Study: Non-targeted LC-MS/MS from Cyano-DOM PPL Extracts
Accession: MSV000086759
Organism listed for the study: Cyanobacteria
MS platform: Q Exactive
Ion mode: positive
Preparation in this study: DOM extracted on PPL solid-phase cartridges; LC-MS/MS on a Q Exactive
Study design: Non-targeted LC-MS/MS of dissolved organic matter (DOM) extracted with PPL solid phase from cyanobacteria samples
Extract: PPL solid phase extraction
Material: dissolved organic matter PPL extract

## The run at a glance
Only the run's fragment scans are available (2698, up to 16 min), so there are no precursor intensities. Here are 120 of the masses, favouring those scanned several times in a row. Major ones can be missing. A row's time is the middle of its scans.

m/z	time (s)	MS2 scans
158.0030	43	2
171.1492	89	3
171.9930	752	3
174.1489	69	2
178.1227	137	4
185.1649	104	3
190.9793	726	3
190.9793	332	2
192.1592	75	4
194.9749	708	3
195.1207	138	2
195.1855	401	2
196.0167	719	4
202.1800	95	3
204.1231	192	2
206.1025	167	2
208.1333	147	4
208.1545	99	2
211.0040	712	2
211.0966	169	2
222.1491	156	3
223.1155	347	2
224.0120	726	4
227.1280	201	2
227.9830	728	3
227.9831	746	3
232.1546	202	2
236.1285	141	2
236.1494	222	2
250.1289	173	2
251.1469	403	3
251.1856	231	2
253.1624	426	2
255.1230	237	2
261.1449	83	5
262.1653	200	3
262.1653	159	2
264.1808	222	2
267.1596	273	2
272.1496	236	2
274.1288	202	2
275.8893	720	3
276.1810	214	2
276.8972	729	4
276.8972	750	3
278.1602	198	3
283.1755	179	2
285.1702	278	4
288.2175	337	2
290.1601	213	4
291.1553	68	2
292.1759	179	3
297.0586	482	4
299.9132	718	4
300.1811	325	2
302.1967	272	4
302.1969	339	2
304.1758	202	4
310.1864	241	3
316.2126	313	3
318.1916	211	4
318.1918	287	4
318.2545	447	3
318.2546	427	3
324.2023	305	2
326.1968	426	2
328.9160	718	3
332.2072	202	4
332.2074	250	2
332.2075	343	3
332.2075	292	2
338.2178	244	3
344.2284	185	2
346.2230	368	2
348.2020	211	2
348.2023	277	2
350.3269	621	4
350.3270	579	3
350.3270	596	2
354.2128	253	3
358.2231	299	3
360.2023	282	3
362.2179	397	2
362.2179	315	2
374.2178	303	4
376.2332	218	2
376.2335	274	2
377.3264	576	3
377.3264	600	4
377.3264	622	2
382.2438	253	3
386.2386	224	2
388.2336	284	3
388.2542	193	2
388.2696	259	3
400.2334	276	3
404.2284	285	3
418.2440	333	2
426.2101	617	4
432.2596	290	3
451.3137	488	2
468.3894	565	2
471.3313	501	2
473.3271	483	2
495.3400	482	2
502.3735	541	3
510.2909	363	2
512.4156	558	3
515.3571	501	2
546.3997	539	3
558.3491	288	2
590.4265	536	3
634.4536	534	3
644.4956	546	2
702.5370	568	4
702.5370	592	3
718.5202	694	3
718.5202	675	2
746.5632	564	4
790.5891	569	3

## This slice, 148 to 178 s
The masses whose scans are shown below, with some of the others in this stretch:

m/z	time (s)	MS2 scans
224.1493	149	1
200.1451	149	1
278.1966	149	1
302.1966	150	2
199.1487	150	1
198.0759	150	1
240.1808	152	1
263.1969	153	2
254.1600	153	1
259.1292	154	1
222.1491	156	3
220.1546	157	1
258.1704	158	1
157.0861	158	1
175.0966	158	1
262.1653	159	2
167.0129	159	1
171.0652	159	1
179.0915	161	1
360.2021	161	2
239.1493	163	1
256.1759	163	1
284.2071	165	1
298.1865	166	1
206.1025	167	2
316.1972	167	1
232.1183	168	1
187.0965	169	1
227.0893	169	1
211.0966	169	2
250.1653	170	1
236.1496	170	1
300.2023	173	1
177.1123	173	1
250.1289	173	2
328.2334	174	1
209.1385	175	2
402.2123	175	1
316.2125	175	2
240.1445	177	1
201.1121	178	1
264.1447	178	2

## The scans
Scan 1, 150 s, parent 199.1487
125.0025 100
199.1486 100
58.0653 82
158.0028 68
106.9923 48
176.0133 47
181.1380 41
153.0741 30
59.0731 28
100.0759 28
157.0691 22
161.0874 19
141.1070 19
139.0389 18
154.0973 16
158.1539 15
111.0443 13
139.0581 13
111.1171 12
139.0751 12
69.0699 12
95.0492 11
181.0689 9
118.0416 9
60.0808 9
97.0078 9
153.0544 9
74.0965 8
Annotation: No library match. No confident formula. Neutral losses: H2O to 181.1380. Small ions: 69.0699 C5H9+.

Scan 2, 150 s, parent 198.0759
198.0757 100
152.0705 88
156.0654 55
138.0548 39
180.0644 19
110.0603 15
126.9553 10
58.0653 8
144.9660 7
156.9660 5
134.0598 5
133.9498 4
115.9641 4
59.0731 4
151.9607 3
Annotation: C9H12NO4+; most likely C9H11NO4 as [M+H]+. No structure assigned.
Fragment ions:
- 198.0757 C9H12NO4+ precursor
- 180.0644 C9H10NO3+ (H2O lost)
- 156.0654 C7H10NO3+ (C2H2O lost)
- 152.0705 C8H10NO2+ (CH2O2 lost)
- 138.0548 C7H8NO2+ (C2H4O2 lost)
- 134.0598 C8H8NO+ (CH2O2 + H2O lost)
- 110.0603 C6H8NO+ (C3H4O3 lost)
- 58.0653 C3H8N+

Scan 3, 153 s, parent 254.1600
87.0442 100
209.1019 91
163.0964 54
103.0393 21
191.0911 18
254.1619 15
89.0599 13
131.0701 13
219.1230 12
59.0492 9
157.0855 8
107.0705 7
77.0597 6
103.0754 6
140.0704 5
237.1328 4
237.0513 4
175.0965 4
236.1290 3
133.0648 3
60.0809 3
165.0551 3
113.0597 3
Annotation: C10H24NO6+; most likely C10H20O6 as [M+NH4]+. No structure assigned.
Fragment ions:
- 254.1619 C10H24NO6+ precursor
- 237.1328 C10H21O6+ (NH3 lost)
- 219.1230 C10H19O5+ (H2O + NH3 lost)
- 209.1019 C8H17O6+ (C2H7N lost)
- 191.0911 C8H15O5+
- 175.0965 C8H15O4+
- 163.0964 C7H15O4+ (C3H9NO2 lost)
- 157.0855 C8H13O3+
- 131.0701 C6H11O3+
- 107.0705 C4H11O3+
- 103.0754 C5H11O2+
- 103.0393 C4H7O3+
- 89.0599 C4H9O2+
- 87.0442 C4H7O2+
- 77.0597 C3H9O2+
- 59.0492 C3H7O+

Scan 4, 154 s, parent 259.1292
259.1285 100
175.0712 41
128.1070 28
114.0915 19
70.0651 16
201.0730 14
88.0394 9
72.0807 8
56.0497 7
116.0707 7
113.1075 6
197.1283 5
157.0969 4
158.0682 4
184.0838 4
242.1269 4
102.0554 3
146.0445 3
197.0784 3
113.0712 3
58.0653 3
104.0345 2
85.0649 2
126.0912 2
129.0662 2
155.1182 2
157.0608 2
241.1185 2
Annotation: C11H19N2O5+; most likely C11H18N2O5 as [M+H]+. No structure assigned. Likely class: Carboxylic acids and derivatives.
Fragment ions:
- 259.1285 C11H19N2O5+ precursor
- 241.1185 C11H17N2O4+ (H2O lost)
- 197.1283 C10H17N2O2+ (CH2O3 lost)
- 175.0712 C6H11N2O4+ (C5H8O lost)
- 157.0969 C7H13N2O2+
- 157.0608 C6H9N2O3+
- 155.1182 C8H15N2O+
- 146.0445 C5H8NO4+
- 129.0662 C5H9N2O2+
- 128.1070 C7H14NO+
- 126.0912 C7H12NO+
- 116.0707 C5H10NO2+
- 114.0915 C6H12NO+
- 113.1075 C6H13N2+
- 113.0712 C5H9N2O+
- 104.0345 C3H6NO3+
- 102.0554 C4H8NO2+
- 88.0394 C3H6NO2+
- 85.0649 C5H9O+
- 72.0807 C4H10N+
- 70.0651 C4H8N+
- 58.0653 C3H8N+
- 56.0497 C3H6N+

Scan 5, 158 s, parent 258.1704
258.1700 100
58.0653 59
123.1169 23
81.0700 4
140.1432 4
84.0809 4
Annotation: C13H24NO4+; most likely C13H23NO4 as [M+H]+. No structure assigned.
Fragment ions:
- 258.1700 C13H24NO4+ precursor
- 140.1432 C9H18N+
- 123.1169 C9H15+
- 84.0809 C5H10N+
- 81.0700 C6H9+
- 58.0653 C3H8N+
Possible structures for C13H23NO4 [M+H]+ (probability):
- 4-oxo-4-(2,2,6,6-tetramethylpiperidin-4-yl)oxybutanoic acid, CC1(C)CC(OC(=O)CCC(=O)O)CC(C)(C)N1: 0.39
- COC(=O)CC(=O)OC1CC(C)(C)NC(C)(C)C1: 0.07
- something else: 0.54

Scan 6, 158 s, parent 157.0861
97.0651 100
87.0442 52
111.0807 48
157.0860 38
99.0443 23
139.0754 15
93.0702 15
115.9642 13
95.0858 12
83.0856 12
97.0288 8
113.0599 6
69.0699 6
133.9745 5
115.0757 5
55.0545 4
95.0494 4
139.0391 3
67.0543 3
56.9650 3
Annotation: Composition C8H13O3+; not identified further.
Fragment ions:
- 157.0860 C8H13O3+ precursor
- 139.0754 C8H11O2+ (H2O lost)
- 115.0757 C6H11O2+ (C2H2O lost)
- 113.0599 C6H9O2+ (C2H4O lost)
- 111.0807 C7H11O+ (CH2O2 lost)
- 99.0443 C5H7O2+ (C3H6O lost)
- 97.0651 C6H9O+ (C2H4O2 lost)
- 97.0288 C5H5O2+ (C3H8O lost)
- 95.0858 C7H11+ (CH2O3 lost)
- 93.0702 C7H9+ (CH2O2 + H2O lost)
- 87.0442 C4H7O2+ (C4H6O lost)
- 83.0856 C6H11+ (C2H2O3 lost)
- 69.0699 C5H9+ (C3H4O3 lost)
- 55.0545 C4H7+

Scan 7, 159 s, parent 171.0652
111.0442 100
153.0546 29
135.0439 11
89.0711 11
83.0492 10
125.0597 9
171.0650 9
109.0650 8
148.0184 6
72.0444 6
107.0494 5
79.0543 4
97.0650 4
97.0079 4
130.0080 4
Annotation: Composition C8H11O4+; not identified further.
Fragment ions:
- 171.0650 C8H11O4+ precursor
- 153.0546 C8H9O3+ (H2O lost)
- 135.0439 C8H7O2+ (2 H2O lost)
- 125.0597 C7H9O2+ (CH2O2 lost)
- 111.0442 C6H7O2+ (C2H4O2 lost)
- 109.0650 C7H9O+ (CH2O3 lost)
- 107.0494 C7H7O+ (CH2O2 + H2O lost)
- 83.0492 C5H7O+ (C3H4O3 lost)
- 79.0543 C6H7+ (C2H4O4 lost)

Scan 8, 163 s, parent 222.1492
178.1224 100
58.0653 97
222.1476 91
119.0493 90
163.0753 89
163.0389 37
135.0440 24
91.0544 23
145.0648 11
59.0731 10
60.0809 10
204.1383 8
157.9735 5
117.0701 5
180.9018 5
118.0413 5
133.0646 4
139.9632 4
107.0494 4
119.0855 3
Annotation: Composition C13H20NO2+; not identified further.
Fragment ions:
- 222.1476 C13H20NO2+ precursor
- 204.1383 C13H18NO+ (H2O lost)
- 178.1224 C11H16NO+ (C2H4O lost)
- 163.0753 C10H11O2+ (C3H9N lost)
- 145.0648 C10H9O+
- 135.0440 C8H7O2+ (C5H13N lost)
- 133.0646 C9H9O+ (C4H11NO lost)
- 119.0493 C8H7O+
- 117.0701 C9H9+
- 91.0544 C7H7+
- 60.0809 C3H10N+
- 58.0653 C3H8N+

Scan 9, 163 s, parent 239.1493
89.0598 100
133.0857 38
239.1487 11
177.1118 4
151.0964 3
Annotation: Composition C10H23O6+; not identified further. Likely class: Organooxygen compounds. May be an in-source fragment.
Fragment ions:
- 239.1487 C10H23O6+ precursor
- 177.1118 C8H17O4+ (C2H6O2 lost)
- 89.0598 C4H9O2+

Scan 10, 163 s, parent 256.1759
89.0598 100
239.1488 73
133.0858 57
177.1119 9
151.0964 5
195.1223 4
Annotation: Best structure, with high confidence: pentaethylene glycol, OCCOCCOCCOCCOCCO (C10H22O6, [M+NH4]+). Likely class: Organooxygen compounds.
Fragment ions:
- 239.1488 C10H23O6+ (NH3 lost)
- 177.1119 C8H17O4+
- 151.0964 C6H15O4+
- 89.0598 C4H9O2+
Possible structures for C10H22O6 [M+NH4]+ (probability):
- pentaethylene glycol, OCCOCCOCCOCCOCCO: 0.91
- something else: 0.09

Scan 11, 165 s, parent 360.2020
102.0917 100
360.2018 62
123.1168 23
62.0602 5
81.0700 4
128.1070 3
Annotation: C17H30NO7+; most likely C17H29NO7 as [M+H]+. No structure assigned.
Fragment ions:
- 360.2018 C17H30NO7+ precursor
- 123.1168 C9H15+
- 102.0917 C5H12NO+
- 81.0700 C6H9+
- 62.0602 C2H8NO+
Possible structures for C17H29NO7 [M+H]+ (probability):
- CC1(C)CC(OC(=O)CC(CC(=O)O)C(=O)O)CC(C)(C)N1CCO (in silico): 0.13
- something else: 0.87

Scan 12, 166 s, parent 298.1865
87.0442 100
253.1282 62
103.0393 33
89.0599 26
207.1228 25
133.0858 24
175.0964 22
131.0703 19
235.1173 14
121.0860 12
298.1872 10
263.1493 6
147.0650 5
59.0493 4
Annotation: C12H28NO7+; most likely C12H24O7 as [M+NH4]+. No structure assigned. Likely class: Carboxylic acids and derivatives.
Fragment ions:
- 298.1872 C12H28NO7+ precursor
- 263.1493 C12H23O6+ (H2O + NH3 lost)
- 253.1282 C10H21O7+ (C2H7N lost)
- 235.1173 C10H19O6+
- 207.1228 C9H19O5+ (C3H9NO2 lost)
- 147.0650 C6H11O4+
- 131.0703 C6H11O3+
- 121.0860 C5H13O3+
- 103.0393 C4H7O3+
- 89.0599 C4H9O2+
- 87.0442 C4H7O2+
Possible structures for C12H24O7 [M+NH4]+ (probability):
- CCOC(=O)COCCOCCOCCOCCO: 0.48
- something else: 0.52

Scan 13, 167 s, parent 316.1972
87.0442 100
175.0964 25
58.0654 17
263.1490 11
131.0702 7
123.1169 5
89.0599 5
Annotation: Composition C12H30NO8+; not identified further. This ion alone may not settle the call.
Fragment ions:
- 263.1490 C12H23O6+ (2 H2O + NH3 lost)
- 131.0702 C6H11O3+
- 123.1169 C9H15+
- 89.0599 C4H9O2+
- 87.0442 C4H7O2+
- 58.0654 C3H8N+

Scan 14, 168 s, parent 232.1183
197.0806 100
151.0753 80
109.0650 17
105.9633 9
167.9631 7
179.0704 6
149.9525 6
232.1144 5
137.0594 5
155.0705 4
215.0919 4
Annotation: C10H18NO5+; most likely C10H14O5 as [M+NH4]+. No structure assigned.
Fragment ions:
- 215.0919 C10H15O5+ (NH3 lost)
- 197.0806 C10H13O4+ (H2O + NH3 lost)
- 179.0704 C10H11O3+ (2 H2O + NH3 lost)
- 155.0705 C8H11O3+ (C2H7NO2 lost)
- 151.0753 C9H11O2+
- 137.0594 C8H9O2+
- 109.0650 C7H9O+

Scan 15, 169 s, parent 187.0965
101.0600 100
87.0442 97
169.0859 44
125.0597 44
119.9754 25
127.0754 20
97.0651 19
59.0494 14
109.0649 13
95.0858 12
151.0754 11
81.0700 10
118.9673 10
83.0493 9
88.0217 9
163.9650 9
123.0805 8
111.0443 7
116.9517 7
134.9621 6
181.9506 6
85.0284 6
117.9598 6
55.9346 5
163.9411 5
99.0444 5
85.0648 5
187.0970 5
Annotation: Composition C9H15O4+; not identified further.
Fragment ions:
- 187.0970 C9H15O4+ precursor
- 169.0859 C9H13O3+ (H2O lost)
- 151.0754 C9H11O2+ (2 H2O lost)
- 127.0754 C7H11O2+ (C2H4O2 lost)
- 125.0597 C7H9O2+ (C2H6O2 lost)
- 123.0805 C8H11O+ (CH2O2 + H2O lost)
- 111.0443 C6H7O2+ (C3H8O2 lost)
- 109.0649 C7H9O+ (C2H6O3 lost)
- 101.0600 C5H9O2+ (C4H6O2 lost)
- 99.0444 C5H7O2+ (C4H8O2 lost)
- 97.0651 C6H9O+ (C3H6O3 lost)
- 95.0858 C7H11+ (C2H4O4 lost)
- 87.0442 C4H7O2+
- 85.0648 C5H9O+
- 85.0284 C4H5O2+
- 83.0493 C5H7O+
- 81.0700 C6H9+
- 59.0494 C3H7O+

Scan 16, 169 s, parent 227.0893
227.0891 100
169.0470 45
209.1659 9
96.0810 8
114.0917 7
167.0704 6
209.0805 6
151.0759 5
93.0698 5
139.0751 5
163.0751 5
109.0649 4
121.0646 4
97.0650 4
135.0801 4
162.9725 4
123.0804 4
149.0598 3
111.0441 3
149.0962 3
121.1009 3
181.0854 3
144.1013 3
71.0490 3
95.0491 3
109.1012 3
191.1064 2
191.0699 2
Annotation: Best ion formula, uncertain: C9H16NaO5+.
Fragment ions:
- 227.0891 C9H16NaO5+ precursor
- 169.0470 C6H10NaO4+ (C3H6O lost)
- 167.0704 C9H11O3+
- 151.0759 C9H11O2+
- 149.0598 C9H9O2+
- 139.0751 C8H11O2+
- 135.0801 C9H11O+
- 123.0804 C8H11O+
- 121.0646 C8H9O+
- 111.0441 C6H7O2+
- 109.1012 C8H13+
- 109.0649 C7H9O+
- 97.0650 C6H9O+
- 95.0491 C6H7O+
- 93.0698 C7H9+
- 71.0490 C4H7O+

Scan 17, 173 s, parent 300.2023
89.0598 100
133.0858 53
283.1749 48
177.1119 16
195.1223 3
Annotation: Best structure, with high confidence: Hexaethylene glycol, OCCOCCOCCOCCOCCOCCO (C12H26O7, [M+NH4]+). Likely class: Organooxygen compounds.
Fragment ions:
- 283.1749 C12H27O7+ (NH3 lost)
- 89.0598 C4H9O2+
Possible structures for C12H26O7 [M+NH4]+ (probability):
- Hexaethylene glycol, OCCOCCOCCOCCOCCOCCO: 0.95
- something else: 0.05

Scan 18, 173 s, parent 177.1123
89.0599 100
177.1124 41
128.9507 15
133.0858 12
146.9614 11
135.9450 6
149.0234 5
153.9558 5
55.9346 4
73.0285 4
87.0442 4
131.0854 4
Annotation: Composition C8H17O4+; not identified further.
Fragment ions:
- 177.1124 C8H17O4+ precursor
- 89.0599 C4H9O2+ (C4H8O2 lost)
- 73.0285 C3H5O2+

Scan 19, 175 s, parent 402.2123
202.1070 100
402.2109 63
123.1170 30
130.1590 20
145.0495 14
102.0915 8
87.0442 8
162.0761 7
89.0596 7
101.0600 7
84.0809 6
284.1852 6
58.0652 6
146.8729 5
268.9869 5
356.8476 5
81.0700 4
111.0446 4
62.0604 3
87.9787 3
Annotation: C19H32NO8+; most likely C19H31NO8 as [M+H]+. No structure assigned. Likely class: Carboxylic acids and derivatives.
Fragment ions:
- 402.2109 C19H32NO8+ precursor
- 284.1852 C15H26NO4+
- 202.1070 C9H16NO4+
- 162.0761 C6H12NO4+
- 145.0495 C6H9O4+
- 130.1590 C8H20N+
- 123.1170 C9H15+
- 111.0446 C6H7O2+
- 102.0915 C5H12NO+
- 101.0600 C5H9O2+
- 89.0596 C4H9O2+
- 87.0442 C4H7O2+
- 84.0809 C5H10N+
- 81.0700 C6H9+
- 58.0652 C3H8N+
Possible structures for C19H31NO8 [M+H]+ (probability):
- CC1(C)CC(OC(=O)CCC(=O)O)CC(C)(C)N1CCOC(=O)CCC(=O)O (in silico): 0.22
- something else: 0.78

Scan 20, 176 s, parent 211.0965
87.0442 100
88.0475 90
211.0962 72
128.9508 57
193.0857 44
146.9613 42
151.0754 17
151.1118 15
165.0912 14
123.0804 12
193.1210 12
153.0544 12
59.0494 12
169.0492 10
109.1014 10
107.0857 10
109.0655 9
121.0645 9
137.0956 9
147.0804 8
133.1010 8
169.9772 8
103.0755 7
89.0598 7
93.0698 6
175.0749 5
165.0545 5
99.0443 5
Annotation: C11H15O4+; most likely C11H14O4 as [M+H]+. No structure assigned.
Fragment ions:
- 211.0962 C11H15O4+ precursor
- 193.0857 C11H13O3+ (H2O lost)
- 175.0749 C11H11O2+ (2 H2O lost)
- 169.0492 C8H9O4+ (C3H6 lost)
- 165.0912 C10H13O2+ (CH2O2 lost)
- 165.0545 C9H9O3+ (C2H6O lost)
- 153.0544 C8H9O3+ (C3H6O lost)
- 151.0754 C9H11O2+ (C2H4O2 lost)
- 147.0804 C10H11O+ (CH2O2 + H2O lost)
- 137.0956 C9H13O+ (C2H2O3 lost)
- 123.0804 C8H11O+ (C3H4O3 lost)
- 121.0645 C8H9O+ (C3H6O3 lost)
- 109.1014 C8H13+
- 109.0655 C7H9O+
- 107.0857 C8H11+
- 103.0755 C5H11O2+
- 99.0443 C5H7O2+
- 93.0698 C7H9+
- 89.0598 C4H9O2+
- 87.0442 C4H7O2+
- 59.0494 C3H7O+

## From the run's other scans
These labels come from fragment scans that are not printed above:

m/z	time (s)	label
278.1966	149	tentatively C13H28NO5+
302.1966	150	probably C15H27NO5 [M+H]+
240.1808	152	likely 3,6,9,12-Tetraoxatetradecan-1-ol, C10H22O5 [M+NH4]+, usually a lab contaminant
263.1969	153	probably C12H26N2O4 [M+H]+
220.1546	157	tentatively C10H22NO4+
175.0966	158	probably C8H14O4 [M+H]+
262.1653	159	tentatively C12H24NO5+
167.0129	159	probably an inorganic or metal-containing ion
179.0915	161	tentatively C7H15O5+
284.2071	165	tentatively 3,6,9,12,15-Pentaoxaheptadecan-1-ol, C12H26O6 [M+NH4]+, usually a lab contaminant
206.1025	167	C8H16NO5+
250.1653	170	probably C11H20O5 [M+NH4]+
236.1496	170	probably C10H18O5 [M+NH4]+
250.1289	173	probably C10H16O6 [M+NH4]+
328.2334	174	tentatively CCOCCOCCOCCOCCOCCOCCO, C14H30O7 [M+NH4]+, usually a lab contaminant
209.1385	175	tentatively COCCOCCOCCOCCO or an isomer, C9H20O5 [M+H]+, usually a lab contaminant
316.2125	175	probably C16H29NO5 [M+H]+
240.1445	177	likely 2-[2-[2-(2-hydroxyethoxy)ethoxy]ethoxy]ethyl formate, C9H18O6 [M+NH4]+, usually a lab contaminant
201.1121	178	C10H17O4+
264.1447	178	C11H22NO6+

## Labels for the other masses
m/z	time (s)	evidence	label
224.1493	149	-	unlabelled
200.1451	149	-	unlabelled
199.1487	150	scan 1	unlabelled
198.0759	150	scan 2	probably C9H11NO4 [M+H]+
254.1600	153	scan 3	probably C10H20O6 [M+NH4]+
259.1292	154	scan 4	probably C11H18N2O5 [M+H]+
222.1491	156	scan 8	C13H20NO2+
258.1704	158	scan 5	probably C13H23NO4 [M+H]+
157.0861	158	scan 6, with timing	probably [M+H-H2O]+ of the molecule that gives 175.0966 (C8H14O4)
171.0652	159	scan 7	C8H11O4+
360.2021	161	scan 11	probably C17H29NO7 [M+H]+
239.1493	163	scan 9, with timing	probably [M+H]+ of the molecule that gives 256.1759 (pentaethylene glycol), usually a lab contaminant
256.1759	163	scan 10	pentaethylene glycol, C10H22O6 [M+NH4]+, usually a lab contaminant
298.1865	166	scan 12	probably C12H24O7 [M+NH4]+
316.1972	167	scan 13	probably C12H30NO8+
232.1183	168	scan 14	probably C10H14O5 [M+NH4]+
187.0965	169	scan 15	C9H15O4+
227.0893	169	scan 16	tentatively C9H16NaO5+
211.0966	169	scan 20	probably C11H14O4 [M+H]+
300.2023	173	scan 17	Hexaethylene glycol, C12H26O7 [M+NH4]+, usually a lab contaminant
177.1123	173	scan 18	C8H17O4+
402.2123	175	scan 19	probably C19H31NO8 [M+H]+

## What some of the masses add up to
- At 158 s, 2 masses probably come from one molecule, C8H14O4: 175.0966 [M+H]+ and 157.0861 [M+H-H2O]+.
- At 163 s, 2 masses probably come from one molecule, pentaethylene glycol (C10H22O6), usually a lab contaminant: 256.1759 [M+NH4]+ and 239.1493 [M+H]+.